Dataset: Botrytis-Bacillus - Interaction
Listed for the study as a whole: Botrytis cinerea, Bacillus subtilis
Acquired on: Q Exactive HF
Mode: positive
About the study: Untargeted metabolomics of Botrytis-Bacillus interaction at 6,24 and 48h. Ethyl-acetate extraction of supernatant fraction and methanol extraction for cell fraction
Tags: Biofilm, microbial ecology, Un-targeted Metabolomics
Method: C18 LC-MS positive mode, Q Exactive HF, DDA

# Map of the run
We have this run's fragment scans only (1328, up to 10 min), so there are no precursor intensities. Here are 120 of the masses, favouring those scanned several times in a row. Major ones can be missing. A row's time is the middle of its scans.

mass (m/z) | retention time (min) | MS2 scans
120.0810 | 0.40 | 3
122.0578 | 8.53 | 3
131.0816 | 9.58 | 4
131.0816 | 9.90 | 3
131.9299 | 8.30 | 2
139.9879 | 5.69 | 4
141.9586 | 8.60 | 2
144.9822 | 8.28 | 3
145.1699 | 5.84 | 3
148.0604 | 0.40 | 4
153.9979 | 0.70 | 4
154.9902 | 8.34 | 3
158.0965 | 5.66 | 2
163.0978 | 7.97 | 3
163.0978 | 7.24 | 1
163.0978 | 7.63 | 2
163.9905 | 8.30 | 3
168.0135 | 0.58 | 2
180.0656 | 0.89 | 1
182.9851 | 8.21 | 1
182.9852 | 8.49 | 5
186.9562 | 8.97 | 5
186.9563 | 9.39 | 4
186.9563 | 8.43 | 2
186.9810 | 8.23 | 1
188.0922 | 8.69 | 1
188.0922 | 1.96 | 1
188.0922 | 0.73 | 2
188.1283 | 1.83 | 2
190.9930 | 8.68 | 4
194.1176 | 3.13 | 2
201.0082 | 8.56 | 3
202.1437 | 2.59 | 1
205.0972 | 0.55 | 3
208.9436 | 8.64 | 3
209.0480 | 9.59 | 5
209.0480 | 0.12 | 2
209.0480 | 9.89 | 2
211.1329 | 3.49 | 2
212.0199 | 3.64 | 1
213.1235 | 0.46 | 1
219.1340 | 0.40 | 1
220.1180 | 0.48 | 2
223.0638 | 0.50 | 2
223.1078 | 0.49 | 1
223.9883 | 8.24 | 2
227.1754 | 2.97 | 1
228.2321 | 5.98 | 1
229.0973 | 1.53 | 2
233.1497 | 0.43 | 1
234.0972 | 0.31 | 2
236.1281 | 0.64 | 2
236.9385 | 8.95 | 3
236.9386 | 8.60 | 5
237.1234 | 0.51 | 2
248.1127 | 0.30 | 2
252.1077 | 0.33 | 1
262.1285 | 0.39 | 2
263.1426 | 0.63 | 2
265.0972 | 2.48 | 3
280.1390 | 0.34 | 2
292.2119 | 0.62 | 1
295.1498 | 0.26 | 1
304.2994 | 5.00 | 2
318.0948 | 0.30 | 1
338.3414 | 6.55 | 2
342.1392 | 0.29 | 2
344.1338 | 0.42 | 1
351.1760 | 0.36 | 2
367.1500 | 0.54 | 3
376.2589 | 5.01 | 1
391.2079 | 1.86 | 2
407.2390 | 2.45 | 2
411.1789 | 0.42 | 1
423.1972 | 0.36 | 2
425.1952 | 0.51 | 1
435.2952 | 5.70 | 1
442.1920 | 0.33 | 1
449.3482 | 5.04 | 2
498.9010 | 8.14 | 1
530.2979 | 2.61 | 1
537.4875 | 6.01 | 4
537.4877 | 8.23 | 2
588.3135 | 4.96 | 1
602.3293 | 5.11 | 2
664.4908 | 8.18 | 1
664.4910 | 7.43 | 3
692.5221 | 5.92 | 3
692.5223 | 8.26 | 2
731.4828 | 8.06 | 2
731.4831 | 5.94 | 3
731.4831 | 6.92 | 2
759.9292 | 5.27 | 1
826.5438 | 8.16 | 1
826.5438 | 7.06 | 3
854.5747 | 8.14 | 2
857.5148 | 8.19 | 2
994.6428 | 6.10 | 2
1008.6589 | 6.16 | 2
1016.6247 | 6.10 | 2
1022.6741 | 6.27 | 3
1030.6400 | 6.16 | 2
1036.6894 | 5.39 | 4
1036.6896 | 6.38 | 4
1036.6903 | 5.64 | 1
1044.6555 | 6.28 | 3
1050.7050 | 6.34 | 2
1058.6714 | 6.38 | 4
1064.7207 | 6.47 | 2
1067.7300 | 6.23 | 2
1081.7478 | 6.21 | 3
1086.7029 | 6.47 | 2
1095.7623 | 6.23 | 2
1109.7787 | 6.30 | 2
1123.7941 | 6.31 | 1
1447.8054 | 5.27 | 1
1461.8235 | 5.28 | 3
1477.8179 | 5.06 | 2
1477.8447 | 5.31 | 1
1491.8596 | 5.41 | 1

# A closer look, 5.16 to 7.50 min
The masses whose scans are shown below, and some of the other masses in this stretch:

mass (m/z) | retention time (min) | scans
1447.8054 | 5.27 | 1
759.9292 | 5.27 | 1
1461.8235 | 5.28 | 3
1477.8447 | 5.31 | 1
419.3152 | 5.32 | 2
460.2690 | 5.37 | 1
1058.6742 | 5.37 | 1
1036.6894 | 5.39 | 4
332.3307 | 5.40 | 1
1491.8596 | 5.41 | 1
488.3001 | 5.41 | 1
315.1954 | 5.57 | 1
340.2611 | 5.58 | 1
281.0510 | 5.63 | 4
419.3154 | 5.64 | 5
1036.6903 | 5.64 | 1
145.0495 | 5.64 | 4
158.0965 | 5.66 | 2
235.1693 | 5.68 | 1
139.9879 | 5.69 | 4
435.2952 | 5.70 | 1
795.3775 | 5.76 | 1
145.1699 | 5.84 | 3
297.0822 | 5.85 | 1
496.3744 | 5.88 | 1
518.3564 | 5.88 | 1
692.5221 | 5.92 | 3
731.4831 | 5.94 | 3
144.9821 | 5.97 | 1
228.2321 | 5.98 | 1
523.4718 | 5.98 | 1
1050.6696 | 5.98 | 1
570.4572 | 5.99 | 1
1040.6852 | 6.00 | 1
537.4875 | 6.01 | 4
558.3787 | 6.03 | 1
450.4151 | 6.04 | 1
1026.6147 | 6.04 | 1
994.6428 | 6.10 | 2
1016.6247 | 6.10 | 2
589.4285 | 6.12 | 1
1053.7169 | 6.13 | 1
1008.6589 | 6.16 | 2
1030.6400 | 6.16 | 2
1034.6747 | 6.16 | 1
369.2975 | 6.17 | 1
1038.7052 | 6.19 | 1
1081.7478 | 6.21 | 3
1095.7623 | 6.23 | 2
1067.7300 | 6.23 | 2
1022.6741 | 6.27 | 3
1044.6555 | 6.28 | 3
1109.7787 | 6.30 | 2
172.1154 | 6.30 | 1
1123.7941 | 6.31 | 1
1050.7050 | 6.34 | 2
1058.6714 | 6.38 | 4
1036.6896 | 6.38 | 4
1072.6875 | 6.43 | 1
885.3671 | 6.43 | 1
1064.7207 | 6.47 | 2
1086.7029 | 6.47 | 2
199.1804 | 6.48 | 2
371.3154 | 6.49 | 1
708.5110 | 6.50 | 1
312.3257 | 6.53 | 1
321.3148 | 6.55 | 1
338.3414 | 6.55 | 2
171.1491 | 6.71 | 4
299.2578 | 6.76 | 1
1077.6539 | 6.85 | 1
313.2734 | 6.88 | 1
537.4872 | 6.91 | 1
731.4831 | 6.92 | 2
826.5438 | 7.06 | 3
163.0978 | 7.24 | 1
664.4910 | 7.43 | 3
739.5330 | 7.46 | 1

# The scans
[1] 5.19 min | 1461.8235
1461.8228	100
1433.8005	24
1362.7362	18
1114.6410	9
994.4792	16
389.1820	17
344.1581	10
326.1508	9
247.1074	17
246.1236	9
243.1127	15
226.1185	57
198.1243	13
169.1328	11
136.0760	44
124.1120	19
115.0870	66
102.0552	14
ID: Tentatively CCC(C)C1NC(=O)C(Cc2ccc(O)cc2)NC(=O)C(CCC(N)=O)NC(=O)C2CCCN2C(=O)C(C(C)C)NC(=O)C(CCC(=O)O)NC(=O)C(C(C)O)NC(=O)C(NC(=O)C(CCCN)NC(=O)C(CCC(=O)O)NC(=O)CCCCCCCCCCCC(C)C)Cc2ccc(cc2)OC1=O or a related isomer (C73H112N12O19, [M+H]+). Confidence 0.55.
Assigned peaks:
102.0552 C4H8NO2+
115.0870 C5H11N2O+
124.1120 C8H14N+
136.0760 C8H10NO+
198.1243 C9H16N3O2+
226.1185 C10H16N3O3+
243.1127 C14H15N2O2+
246.1236 C13H16N3O2+
247.1074 C13H15N2O3+
326.1508 C18H20N3O3+
1362.7362 C71H100N11O16+
1461.8228 C73H113N12O19+ (precursor)

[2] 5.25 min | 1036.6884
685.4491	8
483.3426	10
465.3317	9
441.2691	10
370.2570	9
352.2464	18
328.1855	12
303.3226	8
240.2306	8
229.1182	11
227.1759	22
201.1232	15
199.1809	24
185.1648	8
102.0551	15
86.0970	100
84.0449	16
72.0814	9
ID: C53H94N7O13+; most likely C53H93N7O13 as [M+H]+. No structure assigned. Confidence 0.98.
Assigned peaks:
72.0814 C4H10N+
84.0449 C4H6NO+
86.0970 C5H12N+
102.0551 C4H8NO2+
185.1648 C10H21N2O+
199.1809 C11H23N2O+
201.1232 C9H17N2O3+
227.1759 C12H23N2O2+
229.1182 C10H17N2O4+
303.3226 C15H39N6+
352.2464 C16H30N7O2+
370.2570 C16H32N7O3+
441.2691 C20H41O10+
483.3426 C26H47N2O6+

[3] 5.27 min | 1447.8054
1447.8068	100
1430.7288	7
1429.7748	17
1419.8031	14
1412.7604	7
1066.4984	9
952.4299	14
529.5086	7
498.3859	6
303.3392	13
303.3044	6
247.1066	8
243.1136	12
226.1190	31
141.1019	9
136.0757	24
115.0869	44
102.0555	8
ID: Tentatively SNA-60-367-14, CCCCCCCCCCCCCCCC(=O)NC(CCC(=O)O)C(=O)NC(CCCN)C(=O)NC1Cc2ccc(cc2)OC(=O)C(C(C)CC)NC(=O)C(Cc2ccc(O)cc2)NC(=O)C(CCC(N)=O)NC(=O)C2CCCN2C(=O)C(C)NC(=O)C(CCC(=O)O)NC(=O)C(C(C)O)NC1=O or a related isomer (C72H110N12O19, [M+H]+). Confidence 0.57.
Assigned peaks:
102.0555 C4H8NO2+
115.0869 C5H11N2O+
136.0757 C8H10NO+
141.1019 C7H13N2O+
226.1190 C10H16N3O3+
243.1136 C14H15N2O2+
247.1066 C11H13N5O2+•
303.3044 C22H39+
1429.7748 C72H107N11O19+•
1447.8068 C72H111N12O19+ (precursor)

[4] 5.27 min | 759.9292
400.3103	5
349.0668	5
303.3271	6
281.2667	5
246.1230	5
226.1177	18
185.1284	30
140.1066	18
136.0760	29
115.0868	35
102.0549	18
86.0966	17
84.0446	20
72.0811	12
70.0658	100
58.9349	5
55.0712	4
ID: By mass alone: 136.0760 C8H10NO+, 115.0868 C5H11N2O+, 102.0549 C4H8NO2+, 86.0966 C5H12N+, 84.0446 C4H6NO+, 72.0811 C4H10N+.

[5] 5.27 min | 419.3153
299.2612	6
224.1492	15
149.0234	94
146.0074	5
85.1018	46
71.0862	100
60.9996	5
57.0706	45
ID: C26H43O4+; most likely C26H42O4 as [M+H]+. No structure assigned. Confidence 0.97.
Assigned peaks:
57.0706 C4H9+
71.0862 C5H11+
85.1018 C6H13+
149.0234 C8H5O3+

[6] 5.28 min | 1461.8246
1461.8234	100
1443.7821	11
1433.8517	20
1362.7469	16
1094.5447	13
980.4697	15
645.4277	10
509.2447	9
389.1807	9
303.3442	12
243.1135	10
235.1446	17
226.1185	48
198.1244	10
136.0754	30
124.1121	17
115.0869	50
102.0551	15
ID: C73H113N12O19+; most likely C73H112N12O19 as [M+H]+. No structure assigned. Confidence 0.87.
Assigned peaks:
102.0551 C4H8NO2+
115.0869 C5H11N2O+
124.1121 C8H14N+
136.0754 C8H10NO+
198.1244 C9H16N3O2+
226.1185 C10H16N3O3+
235.1446 C13H19N2O2+
243.1135 C14H15N2O2+
1362.7469 C69H104N9O19+ (C4H9N3 lost)
1461.8234 C73H113N12O19+ (precursor)

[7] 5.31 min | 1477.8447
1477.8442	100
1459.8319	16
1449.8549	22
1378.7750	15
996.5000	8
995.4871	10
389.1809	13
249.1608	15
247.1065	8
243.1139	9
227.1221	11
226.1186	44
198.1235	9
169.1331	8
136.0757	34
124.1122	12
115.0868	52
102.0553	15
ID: Tentatively CCC(C)CCCCCCCCCCCCC(=O)NC(CCC(=O)O)C(=O)NC(CCCN)C(=O)NC1Cc2ccc(cc2)OC(=O)C(C(C)CC)NC(=O)C(Cc2ccc(O)cc2)NC(=O)C(CCC(N)=O)NC(=O)C2CCCN2C(=O)C(C)(C)NC(=O)C(CCC(=O)O)NC(=O)C(C(C)O)NC1=O or a related isomer (C74H114N12O19, [M+H]+). What was isolated is the M+2 isotope of that ion. Confidence 0.51.

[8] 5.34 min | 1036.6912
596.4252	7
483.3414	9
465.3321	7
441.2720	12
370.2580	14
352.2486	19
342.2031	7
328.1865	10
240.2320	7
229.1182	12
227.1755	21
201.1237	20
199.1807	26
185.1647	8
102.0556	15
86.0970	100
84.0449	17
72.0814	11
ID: C53H94N7O13+; most likely C53H93N7O13 as [M+H]+. No structure assigned. Confidence 1.00.
Assigned peaks:
72.0814 C4H10N+
84.0449 C4H6NO+
86.0970 C5H12N+
102.0556 C4H8NO2+
185.1647 C10H21N2O+
199.1807 C11H23N2O+
201.1237 C9H17N2O3+
227.1755 C12H23N2O2+
229.1182 C10H17N2O4+
240.2320 C15H30NO+
328.1865 C15H26N3O5+
352.2486 C20H34NO4+
370.2580 C18H34N4O4+•
441.2720 C21H37N4O6+
465.3321 C26H45N2O5+

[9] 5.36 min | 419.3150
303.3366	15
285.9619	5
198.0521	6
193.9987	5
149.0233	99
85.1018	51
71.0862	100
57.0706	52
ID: C26H43O4+; most likely C26H42O4 as [M+H]+. No structure assigned. Confidence 0.97.
Assigned peaks:
57.0706 C4H9+
71.0862 C5H11+
85.1018 C6H13+
149.0233 C8H5O3+

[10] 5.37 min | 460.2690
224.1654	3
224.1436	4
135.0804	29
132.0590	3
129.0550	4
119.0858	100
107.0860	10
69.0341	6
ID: The ion is C26H38NO6+. A better scan would help confirm this. Confidence 0.93.
Assigned peaks:
69.0341 C4H5O+
107.0860 C8H11+
119.0858 C9H11+
135.0804 C9H11O+

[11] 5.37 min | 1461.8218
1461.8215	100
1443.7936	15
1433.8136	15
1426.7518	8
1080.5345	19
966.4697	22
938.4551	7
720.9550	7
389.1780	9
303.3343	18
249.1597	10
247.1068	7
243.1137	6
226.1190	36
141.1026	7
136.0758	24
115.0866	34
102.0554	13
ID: C73H113N12O19+; most likely C73H112N12O19 as [M+H]+. No structure assigned. Confidence 1.00.
Possible structures for C73H112N12O19 [M+H]+ (probability):
0.15 SNA-60-367-19, CCC(C)C1N=C(O)C(Cc2ccc(O)cc2)N=C(O)C(CCC(N)=O)N=C(O)C2CCCN2C(=O)C(C)N=C(O)C(CCC(=O)O)N=C(O)C(C(C)O)N=C(O)C(NC(=O)C(CCCN)NC(=O)C(CCC(=O)O)NC(=O)CCCCCCCCCCCCCC(C)C)Cc2ccc(cc2)OC1=O
0.09 CCC(C)CCCCCCCCCCCCC(=O)NC(CCC(=O)O)C(=O)NC(CCCN)C(=O)NC1Cc2ccc(cc2)OC(=O)C(C(C)CC)NC(=O)C(Cc2ccc(O)cc2)NC(=O)C(CCC(N)=O)NC(=O)C2CCCN2C(=O)C(C)NC(=O)C(CCC(=O)O)NC(=O)C(C(C)O)NC1=O (in silico)
0.03 CCC(C)C1NC(=O)C(Cc2ccc(O)cc2)NC(=O)C(CCC(N)=O)NC(=O)C2CCCN2C(=O)C(C(C)C)NC(=O)C(CCC(=O)O)NC(=O)C(C(C)O)NC(=O)C(NC(=O)C(CCCN)NC(=O)C(CCC(=O)O)NC(=O)CCCCCCCCCCCC(C)C)Cc2ccc(cc2)OC1=O
0.73 none of these
Assigned peaks:
102.0554 C4H8NO2+
115.0866 C5H11N2O+
136.0758 C8H10NO+
141.1026 C7H13N2O+
226.1190 C10H16N3O3+
243.1137 C14H15N2O2+
247.1068 C11H13N5O2+•
249.1597 C14H21N2O2+
1443.7936 C73H109N11O19+•
1461.8215 C73H113N12O19+ (precursor)

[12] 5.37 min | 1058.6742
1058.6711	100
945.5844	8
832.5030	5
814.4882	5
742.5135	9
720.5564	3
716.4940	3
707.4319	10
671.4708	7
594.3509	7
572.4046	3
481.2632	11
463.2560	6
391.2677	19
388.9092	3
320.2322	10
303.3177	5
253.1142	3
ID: Appears at about the same time as scan 2, and together they fit one molecule, C53H93N7O13, as [M+H]+ there and [M+Na]+ here. The ion is then C53H93N7NaO13+.
Possible structures for C53H93N7O13 [M+Na]+ (probability):
0.18 Surfactin C, CC(C)CCCCCCCCCC1CC(O)=NC(CCC(=O)O)C(O)=NC(CC(C)C)C(O)=NC(CC(C)C)C(O)=NC(C(C)C)C(O)=NC(CC(=O)O)C(O)=NC(CC(C)C)C(O)=NC(CC(C)C)C(=O)O1
0.10 CC(C)CCCCCCCCCCC1OC(=O)C(CC(C)C)NC(=O)C(CC(C)C)NC(=O)C(CC(=O)O)NC(=O)C(C(C)C)NC(=O)C(CC(C)C)NC(=O)C(CC(C)C)NC(=O)C(CCC(=O)O)NC1=O
0.07 CCCCCCCCCCCCC1CC(=O)NC(CCC(=O)O)C(=O)NC(CC(C)C)C(=O)NC(CC(C)C)C(=O)NC(C(C)C)C(=O)NC(CC(=O)O)C(=O)NC(CC(C)C)C(=O)NC(CC(C)C)C(=O)O1
0.06 CCC(C)CCCCCCCCC1CC(O)=NC(CCC(=O)O)C(O)=NC(CC(C)C)C(O)=NC(CC(C)C)C(O)=NC(C(C)C)C(O)=NC(CC(=O)O)C(O)=NC(CC(C)C)C(O)=NC(CC(C)C)C(=O)O1
0.05 CCC(C)CCCCCCCCC1CC(=O)NC(CCC(=O)O)C(=O)NC(CC(C)C)C(=O)NC(CC(C)C)C(=O)NC(C(C)C)C(=O)NC(CC(=O)O)C(=O)NC(CC(C)C)C(=O)NC(C(C)CC)C(=O)O1
0.54 none of these
Assigned peaks:
253.1142 C7H17N4O6+
814.4882 C44H68N3O11+
1058.6711 C53H93N7NaO13+ (precursor)

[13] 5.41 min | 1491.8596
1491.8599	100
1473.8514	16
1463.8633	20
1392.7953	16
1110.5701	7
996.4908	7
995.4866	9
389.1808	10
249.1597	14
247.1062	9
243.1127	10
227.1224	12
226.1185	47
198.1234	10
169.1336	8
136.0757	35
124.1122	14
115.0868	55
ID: C75H117N12O19+; most likely C75H116N12O19 as [M+H]+. No structure assigned. What was isolated is the M+2 isotope of that ion. Confidence 0.75.

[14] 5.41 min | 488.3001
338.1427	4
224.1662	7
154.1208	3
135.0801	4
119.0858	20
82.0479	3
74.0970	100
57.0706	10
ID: Best ion formula, uncertain: C28H42NO6+. A better scan would help confirm this. Confidence 0.69.
Assigned peaks:
57.0706 C4H9+
74.0970 C4H12N+
119.0858 C9H11+
135.0801 C9H11O+

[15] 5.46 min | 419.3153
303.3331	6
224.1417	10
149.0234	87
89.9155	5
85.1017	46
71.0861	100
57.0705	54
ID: C26H43O4+; most likely C26H42O4 as [M+H]+. No structure assigned. Confidence 0.97. Class: Benzene and substituted derivatives.
Assigned peaks:
57.0705 C4H9+
71.0861 C5H11+
85.1017 C6H13+
149.0234 C8H5O3+

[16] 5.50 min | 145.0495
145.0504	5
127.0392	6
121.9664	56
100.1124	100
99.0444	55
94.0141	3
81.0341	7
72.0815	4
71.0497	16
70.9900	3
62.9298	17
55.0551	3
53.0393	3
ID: The ion is C6H9O4+. Possibly formed in the source. Much of the strong signal is not assigned to this ion.

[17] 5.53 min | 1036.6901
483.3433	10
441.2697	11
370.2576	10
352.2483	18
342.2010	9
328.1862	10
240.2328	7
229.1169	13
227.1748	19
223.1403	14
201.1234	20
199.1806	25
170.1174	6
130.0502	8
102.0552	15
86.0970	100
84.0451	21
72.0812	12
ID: C53H94N7O13+; most likely C53H93N7O13 as [M+H]+. No structure assigned. Confidence 0.98.
Assigned peaks:
72.0812 C4H10N+
84.0451 C4H6NO+
86.0970 C5H12N+
102.0552 C4H8NO2+
130.0502 C5H8NO3+
170.1174 C9H16NO2+
199.1806 C11H23N2O+
201.1234 C9H17N2O3+
223.1403 C7H19N4O4+
229.1169 C8H15N5O3+•
240.2328 C15H30NO+
352.2483 C20H34NO4+
370.2576 C16H32N7O3+
441.2697 C20H41O10+
483.3433 C26H47N2O6+

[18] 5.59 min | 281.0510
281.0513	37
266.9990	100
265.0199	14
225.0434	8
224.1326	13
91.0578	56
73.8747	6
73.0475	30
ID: Reads as siloxane background ion. Confidence 0.95.

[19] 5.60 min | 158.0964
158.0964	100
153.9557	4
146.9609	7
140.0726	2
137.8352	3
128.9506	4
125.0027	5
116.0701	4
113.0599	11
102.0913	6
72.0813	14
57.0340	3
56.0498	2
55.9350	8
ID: Best ion formula, uncertain: C11H12N+. Possibly formed in the source.

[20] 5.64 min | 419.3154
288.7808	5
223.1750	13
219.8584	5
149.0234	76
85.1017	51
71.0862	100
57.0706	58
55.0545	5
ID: C26H43O4+; most likely C26H42O4 as [M+H]+. No structure assigned. Confidence 0.97.
Assigned peaks:
55.0545 C4H7+
57.0706 C4H9+
71.0862 C5H11+
85.1017 C6H13+
149.0234 C8H5O3+

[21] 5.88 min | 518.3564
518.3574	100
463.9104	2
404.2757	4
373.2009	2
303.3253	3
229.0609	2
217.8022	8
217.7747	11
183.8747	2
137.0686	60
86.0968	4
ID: C27H49N3NaO5+; most likely C27H49N3O5 as [M+Na]+. No structure assigned. A better scan would help confirm this. Confidence 0.89.
Assigned peaks:
86.0968 C5H12N+
137.0686 C5H10N2NaO+
518.3574 C27H49N3NaO5+ (precursor)

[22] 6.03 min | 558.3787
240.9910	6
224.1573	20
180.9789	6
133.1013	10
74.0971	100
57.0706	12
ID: Best ion formula, uncertain: C33H52NO6+. A better scan would help confirm this. Confidence 0.70.
Assigned peaks:
57.0706 C4H9+
133.1013 C10H13+

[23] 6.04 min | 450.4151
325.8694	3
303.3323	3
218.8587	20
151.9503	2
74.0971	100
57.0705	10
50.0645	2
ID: By mass alone: 74.0971 C4H12N+, 57.0705 C4H9+.

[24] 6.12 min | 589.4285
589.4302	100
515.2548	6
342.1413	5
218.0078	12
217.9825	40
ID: The ion is C30H62NaO9+. This ion alone may not settle the call.

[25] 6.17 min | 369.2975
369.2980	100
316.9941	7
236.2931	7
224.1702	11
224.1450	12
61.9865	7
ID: The ion is C20H42NaO4+. This ion alone may not settle the call.

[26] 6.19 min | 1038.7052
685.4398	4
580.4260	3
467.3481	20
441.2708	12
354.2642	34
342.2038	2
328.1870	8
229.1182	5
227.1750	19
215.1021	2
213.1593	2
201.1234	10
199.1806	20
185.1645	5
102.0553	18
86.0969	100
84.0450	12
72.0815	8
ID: Tentatively CC(C)CCCCCCCCCCCC(=O)NC(CCC(=O)O)C(=O)NC(CC(C)C)C(=O)NC(CC(C)C)C(=O)NC(C(=O)NC(CC(=O)O)C(=O)NC(CC(C)C)C(=O)NC(CC(C)C)C(=O)O)C(C)C or a related isomer (C53H95N7O13, [M+H]+). Confidence 0.51.
Possible structures for C53H95N7O13 [M+H]+ (probability):
0.24 CC(C)CCCCCCCCCCCC(=O)NC(CCC(=O)O)C(=O)NC(CC(C)C)C(=O)NC(CC(C)C)C(=O)NC(C(=O)NC(CC(=O)O)C(=O)NC(CC(C)C)C(=O)NC(CC(C)C)C(=O)O)C(C)C
0.03 CCCCCCCCCCCCCCC(=O)NC(CCC(=O)O)C(=O)NC(CC(C)C)C(=O)NC(CC(C)C)C(=O)NC(C(=O)NC(CC(=O)O)C(=O)NC(CC(C)C)C(=O)NC(CC(C)C)C(=O)O)C(C)C (in silico)
0.73 none of these
Assigned peaks:
72.0815 C4H10N+
84.0450 C4H6NO+
86.0969 C5H12N+
102.0553 C4H8NO2+
185.1645 C10H21N2O+
199.1806 C11H23N2O+
201.1234 C9H17N2O3+
227.1750 C12H23N2O2+
229.1182 C10H17N2O4+
328.1870 C15H26N3O5+
354.2642 C20H36NO4+
467.3481 C26H47N2O5+

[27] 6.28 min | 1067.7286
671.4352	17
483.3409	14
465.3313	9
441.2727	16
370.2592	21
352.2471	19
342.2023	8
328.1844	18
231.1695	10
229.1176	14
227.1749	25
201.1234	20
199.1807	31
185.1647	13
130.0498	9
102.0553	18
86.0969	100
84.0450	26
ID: C54H99N8O13+; most likely C54H95N7O13 as [M+NH4]+. No structure assigned. Confidence 0.93.
Possible structures for C54H95N7O13 [M+NH4]+ (probability):
0.10 Surfactin D, CC(C)CCCCCCCCCCC1CC(=O)NC(CCC(=O)O)C(=O)NC(CC(C)C)C(=O)NC(CC(C)C)C(=O)NC(C(C)C)C(=O)NC(CC(=O)O)C(=O)NC(CC(C)C)C(=O)NC(CC(C)C)C(=O)O1
0.90 none of these
Assigned peaks:
84.0450 C4H6NO+
86.0969 C5H12N+
102.0553 C4H8NO2+
130.0498 C5H8NO3+
185.1647 C10H21N2O+
199.1807 C11H23N2O+
201.1234 C9H17N2O3+
227.1749 C12H23N2O2+
229.1176 C8H15N5O3+•
342.2023 C16H28N3O5+
370.2592 C20H36NO5+
465.3313 C22H41N8O3+

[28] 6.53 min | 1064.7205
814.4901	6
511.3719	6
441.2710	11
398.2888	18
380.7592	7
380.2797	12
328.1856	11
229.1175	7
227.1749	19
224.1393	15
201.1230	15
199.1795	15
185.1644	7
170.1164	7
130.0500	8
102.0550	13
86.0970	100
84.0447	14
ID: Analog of Surfactin B (CC(C)CCCCCCCCC1CC(=O)NC(CCC(=O)O)C(=O)NC(CC(C)C)C(=O)NC(CC(C)C)C(=O)NC(C(C)C)C(=O)NC(CC(=O)O)C(=O)NC(CC(C)C)C(=O)NC(CC(C)C)C(=O)O1); mass difference +42.0470, +C3H6. Formula C55H97N7O13, [M+H]+. The formula is firmer than the structure.
Assigned peaks:
84.0447 C4H6NO+
86.0970 C5H12N+
102.0550 C4H8NO2+
130.0500 C5H8NO3+
185.1644 C10H21N2O+
201.1230 C9H17N2O3+
227.1749 C12H23N2O2+
380.2797 C22H38NO4+
398.2888 C18H36N7O3+
511.3719 C23H51N4O8+

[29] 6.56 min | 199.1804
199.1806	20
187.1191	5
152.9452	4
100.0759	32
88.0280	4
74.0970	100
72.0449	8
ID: The ion is C11H23N2O+. Confidence 1.00. Class: Organic carbonic acids and derivatives. Possibly formed in the source.
Assigned peaks:
72.0449 C3H6NO+
74.0970 C4H12N+
100.0759 C5H10NO+ (C6H13N lost)
199.1806 C11H23N2O+ (precursor)

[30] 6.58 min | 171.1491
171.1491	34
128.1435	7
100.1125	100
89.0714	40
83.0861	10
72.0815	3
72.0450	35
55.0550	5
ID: C9H19N2O+; most likely C9H18N2O as [M+H]+. No structure assigned. Confidence 0.91.
Assigned peaks:
55.0550 C4H7+
72.0450 C3H6NO+ (C6H13N lost)
83.0861 C6H11+ (C3H8N2O lost)
89.0714 C3H9N2O+ (C6H10 lost)
100.1125 C6H14N+ (C3H5NO lost)
128.1435 C8H18N+ (HNCO lost)
171.1491 C9H19N2O+ (precursor)

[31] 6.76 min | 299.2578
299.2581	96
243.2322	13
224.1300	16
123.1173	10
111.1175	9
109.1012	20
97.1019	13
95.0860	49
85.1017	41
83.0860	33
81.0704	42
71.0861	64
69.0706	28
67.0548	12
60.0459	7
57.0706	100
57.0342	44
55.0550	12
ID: Probably MG 15:0, C18H36O4, as [M+H-H2O]+. Confidence 0.81.
Assigned peaks:
55.0550 C4H7+
57.0342 C3H5O+
57.0706 C4H9+
67.0548 C5H7+
69.0706 C5H9+
71.0861 C5H11+
81.0704 C6H9+
83.0860 C6H11+
85.1017 C6H13+
95.0860 C7H11+
97.1019 C7H13+
109.1012 C8H13+
111.1175 C8H15+
123.1173 C9H15+
243.2322 C15H31O2+ (C3H4O lost)
299.2581 C18H35O3+ (precursor)

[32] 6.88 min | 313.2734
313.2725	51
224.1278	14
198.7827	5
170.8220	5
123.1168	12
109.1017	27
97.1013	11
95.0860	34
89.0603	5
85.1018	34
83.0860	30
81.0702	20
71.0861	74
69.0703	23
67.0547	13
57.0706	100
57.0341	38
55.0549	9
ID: Probably MG 16:0, C19H38O4, as [M+H-H2O]+. Confidence 0.84.
Assigned peaks:
55.0549 C4H7+
57.0341 C3H5O+
57.0706 C4H9+
67.0547 C5H7+
69.0703 C5H9+
71.0861 C5H11+
81.0702 C6H9+
83.0860 C6H11+
85.1018 C6H13+
95.0860 C7H11+
97.1013 C7H13+
109.1017 C8H13+
123.1168 C9H15+
313.2725 C19H37O3+ (precursor)

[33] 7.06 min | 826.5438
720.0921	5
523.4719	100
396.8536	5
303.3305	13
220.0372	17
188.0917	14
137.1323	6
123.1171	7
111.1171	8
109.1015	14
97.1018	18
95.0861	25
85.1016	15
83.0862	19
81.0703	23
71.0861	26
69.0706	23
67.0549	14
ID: Tentatively CCCCCCCCCCCCCC(=O)OCC(COP(=O)(O)OCC(COC(=O)CCO)OC(=O)CCC)OC(=O)CCCCCCCCCCCCC or a related isomer (C41H77O13P, [M+NH4]+). A better scan would help confirm this. Confidence 0.51.
Assigned peaks:
67.0549 C5H7+
69.0706 C5H9+
71.0861 C5H11+
81.0703 C6H9+
83.0862 C6H11+
85.1016 C6H13+
95.0861 C7H11+
97.1018 C7H13+
109.1015 C8H13+
111.1171 C8H15+
123.1171 C9H15+
137.1323 C10H17+
188.0917 C8H14NO4+
220.0372 C7H11NO5P+
523.4719 C33H63O4+

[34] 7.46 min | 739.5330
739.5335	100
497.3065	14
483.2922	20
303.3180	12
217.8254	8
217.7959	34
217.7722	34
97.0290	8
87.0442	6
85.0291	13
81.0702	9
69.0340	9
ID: By mass alone: 97.0290 C5H5O2+, 87.0442 C4H7O2+, 81.0702 C6H9+, 69.0340 C4H5O+.

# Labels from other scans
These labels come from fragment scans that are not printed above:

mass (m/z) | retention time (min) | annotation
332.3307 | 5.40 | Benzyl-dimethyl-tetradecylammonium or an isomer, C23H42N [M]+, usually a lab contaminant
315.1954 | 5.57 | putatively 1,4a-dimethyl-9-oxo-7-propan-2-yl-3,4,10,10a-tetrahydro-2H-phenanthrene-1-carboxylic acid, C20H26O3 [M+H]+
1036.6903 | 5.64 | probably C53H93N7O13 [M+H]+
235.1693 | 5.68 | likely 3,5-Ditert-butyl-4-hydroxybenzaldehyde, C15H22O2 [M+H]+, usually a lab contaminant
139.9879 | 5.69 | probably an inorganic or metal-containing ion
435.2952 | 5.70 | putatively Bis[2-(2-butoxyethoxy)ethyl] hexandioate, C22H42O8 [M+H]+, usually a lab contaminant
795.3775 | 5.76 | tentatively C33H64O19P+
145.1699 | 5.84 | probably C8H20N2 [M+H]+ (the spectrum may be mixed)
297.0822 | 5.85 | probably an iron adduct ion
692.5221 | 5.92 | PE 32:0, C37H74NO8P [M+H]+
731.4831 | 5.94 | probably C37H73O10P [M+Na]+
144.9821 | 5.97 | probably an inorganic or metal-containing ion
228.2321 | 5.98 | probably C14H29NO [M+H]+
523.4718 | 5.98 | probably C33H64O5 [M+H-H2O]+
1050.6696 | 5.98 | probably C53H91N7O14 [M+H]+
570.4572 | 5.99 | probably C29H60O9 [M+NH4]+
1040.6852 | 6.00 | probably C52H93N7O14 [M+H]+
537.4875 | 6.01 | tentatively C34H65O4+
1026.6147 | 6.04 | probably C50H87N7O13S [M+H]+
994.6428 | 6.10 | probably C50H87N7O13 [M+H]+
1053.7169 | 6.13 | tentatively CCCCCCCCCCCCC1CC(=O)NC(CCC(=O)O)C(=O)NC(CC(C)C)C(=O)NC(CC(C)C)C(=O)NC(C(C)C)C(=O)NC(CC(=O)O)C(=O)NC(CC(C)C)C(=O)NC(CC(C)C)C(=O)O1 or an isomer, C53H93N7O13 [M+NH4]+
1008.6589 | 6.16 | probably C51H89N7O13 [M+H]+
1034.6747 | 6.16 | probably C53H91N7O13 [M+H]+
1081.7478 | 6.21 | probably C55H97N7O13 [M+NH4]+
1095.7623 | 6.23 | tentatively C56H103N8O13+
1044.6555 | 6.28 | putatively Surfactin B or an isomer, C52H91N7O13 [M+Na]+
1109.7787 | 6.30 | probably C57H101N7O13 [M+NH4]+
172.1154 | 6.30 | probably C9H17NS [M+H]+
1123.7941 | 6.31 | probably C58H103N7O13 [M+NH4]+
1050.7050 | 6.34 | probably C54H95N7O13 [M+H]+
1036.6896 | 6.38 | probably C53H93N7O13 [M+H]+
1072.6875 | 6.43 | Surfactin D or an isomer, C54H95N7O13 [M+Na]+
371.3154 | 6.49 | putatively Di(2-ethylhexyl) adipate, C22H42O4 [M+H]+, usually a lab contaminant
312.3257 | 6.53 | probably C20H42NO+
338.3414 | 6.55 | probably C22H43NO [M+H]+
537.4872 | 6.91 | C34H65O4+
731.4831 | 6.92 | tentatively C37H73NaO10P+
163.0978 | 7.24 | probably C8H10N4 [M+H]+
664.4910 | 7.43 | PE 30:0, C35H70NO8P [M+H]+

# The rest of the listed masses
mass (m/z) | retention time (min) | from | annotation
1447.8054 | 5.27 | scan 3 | tentatively SNA-60-367-14 or an isomer, C72H110N12O19 [M+H]+
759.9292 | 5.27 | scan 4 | not assigned
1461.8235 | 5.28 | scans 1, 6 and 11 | tentatively CCC(C)C1NC(=O)C(Cc2ccc(O)cc2)NC(=O)C(CCC(N)=O)NC(=O)C2CCCN2C(=O)C(C(C)C)NC(=O)C(CCC(=O)O)NC(=O)C(C(C)O)NC(=O)C(NC(=O)C(CCCN)NC(=O)C(CCC(=O)O)NC(=O)CCCCCCCCCCCC(C)C)Cc2ccc(cc2)OC1=O or an isomer, C73H112N12O19 [M+H]+
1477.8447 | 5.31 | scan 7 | perhaps an isotope peak of C74H115N12O19+
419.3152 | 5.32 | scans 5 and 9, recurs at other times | probably C26H42O4 [M+H]+ (perhaps background, or a peak's tail)
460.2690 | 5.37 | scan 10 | probably C26H38NO6+
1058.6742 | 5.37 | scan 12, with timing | probably [M+Na]+ of the molecule that gives 1036.6894 (C53H93N7O13)
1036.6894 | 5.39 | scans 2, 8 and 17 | probably C53H93N7O13 [M+H]+
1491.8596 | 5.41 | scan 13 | perhaps an isotope peak of C75H117N12O19+
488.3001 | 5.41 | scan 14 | tentatively C28H42NO6+
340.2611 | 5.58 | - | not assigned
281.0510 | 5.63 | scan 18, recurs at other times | probably a siloxane background ion (perhaps background, or a peak's tail)
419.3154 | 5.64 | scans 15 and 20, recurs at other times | probably C26H42O4 [M+H]+ (perhaps background, or a peak's tail)
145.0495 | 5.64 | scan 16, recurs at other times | probably C6H9O4+ (the spectrum may be mixed) (perhaps background, or a peak's tail)
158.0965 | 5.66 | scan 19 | tentatively C11H12N+
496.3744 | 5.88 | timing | probably [M+H]+ of the molecule that gives 518.3564 (C27H49N3O5)
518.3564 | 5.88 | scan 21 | probably C27H49N3O5 [M+Na]+
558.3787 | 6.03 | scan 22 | tentatively C33H52NO6+
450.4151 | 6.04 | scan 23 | not assigned
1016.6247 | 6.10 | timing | probably [M+Na]+ of the molecule that gives 994.6428 (C50H87N7O13)
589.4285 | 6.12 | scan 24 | probably C30H62NaO9+
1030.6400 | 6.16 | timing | probably [M+Na]+ of the molecule that gives 1008.6589 (C51H89N7O13)
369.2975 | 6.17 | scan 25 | probably C20H42NaO4+
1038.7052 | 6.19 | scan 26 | tentatively CC(C)CCCCCCCCCCCC(=O)NC(CCC(=O)O)C(=O)NC(CC(C)C)C(=O)NC(CC(C)C)C(=O)NC(C(=O)NC(CC(=O)O)C(=O)NC(CC(C)C)C(=O)NC(CC(C)C)C(=O)O)C(C)C or an isomer, C53H95N7O13 [M+H]+
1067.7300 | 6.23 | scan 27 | probably C54H95N7O13 [M+NH4]+
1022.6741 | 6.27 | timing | probably [M+H]+ of the molecule that gives 1044.6555 (putatively Surfactin B or an isomer)
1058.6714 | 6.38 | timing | probably [M+Na]+ of the molecule that gives 1036.6896 (C53H93N7O13)
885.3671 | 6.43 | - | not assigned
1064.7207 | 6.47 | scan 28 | probably C55H97N7O13 [M+H]+
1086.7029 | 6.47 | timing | probably [M+Na]+ of the molecule that gives 1064.7207 (C55H97N7O13)
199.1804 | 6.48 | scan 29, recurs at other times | C11H23N2O+ (perhaps background, or a peak's tail)
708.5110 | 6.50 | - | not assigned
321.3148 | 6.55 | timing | probably [M+H-NH3]+ of the molecule that gives 338.3414 (C22H43NO)
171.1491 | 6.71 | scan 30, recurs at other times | probably C9H18N2O [M+H]+ (perhaps background, or a peak's tail)
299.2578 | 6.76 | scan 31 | likely MG 15:0, C18H36O4 [M+H-H2O]+
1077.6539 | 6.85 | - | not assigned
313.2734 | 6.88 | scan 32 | likely MG 16:0, C19H38O4 [M+H-H2O]+
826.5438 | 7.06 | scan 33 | tentatively CCCCCCCCCCCCCC(=O)OCC(COP(=O)(O)OCC(COC(=O)CCO)OC(=O)CCC)OC(=O)CCCCCCCCCCCCC or an isomer, C41H77O13P [M+NH4]+
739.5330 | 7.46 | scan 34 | not assigned

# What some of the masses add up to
- At 5.39 min, 2 masses probably come from one molecule, C53H93N7O13: 1036.6894 [M+H]+ and 1058.6742 [M+Na]+.
- At 5.88 min, 2 masses probably come from one molecule, C27H49N3O5: 518.3564 [M+Na]+ and 496.3744 [M+H]+.
- At 6.10 min, 2 masses probably come from one molecule, C50H87N7O13: 994.6428 [M+H]+ and 1016.6247 [M+Na]+.
- At 6.16 min, 2 masses probably come from one molecule, C51H89N7O13: 1008.6589 [M+H]+ and 1030.6400 [M+Na]+.
- At 6.28 min, 2 masses probably come from one molecule, putatively Surfactin B or an isomer (C52H91N7O13): 1044.6555 [M+Na]+ and 1022.6741 [M+H]+.
- At 6.38 min, 2 masses probably come from one molecule, C53H93N7O13: 1036.6896 [M+H]+ and 1058.6714 [M+Na]+.
- At 6.47 min, 2 masses probably come from one molecule, C55H97N7O13: 1064.7207 [M+H]+ and 1086.7029 [M+Na]+.
- At 6.55 min, 2 masses probably come from one molecule, C22H43NO: 338.3414 [M+H]+ and 321.3148 [M+H-NH3]+.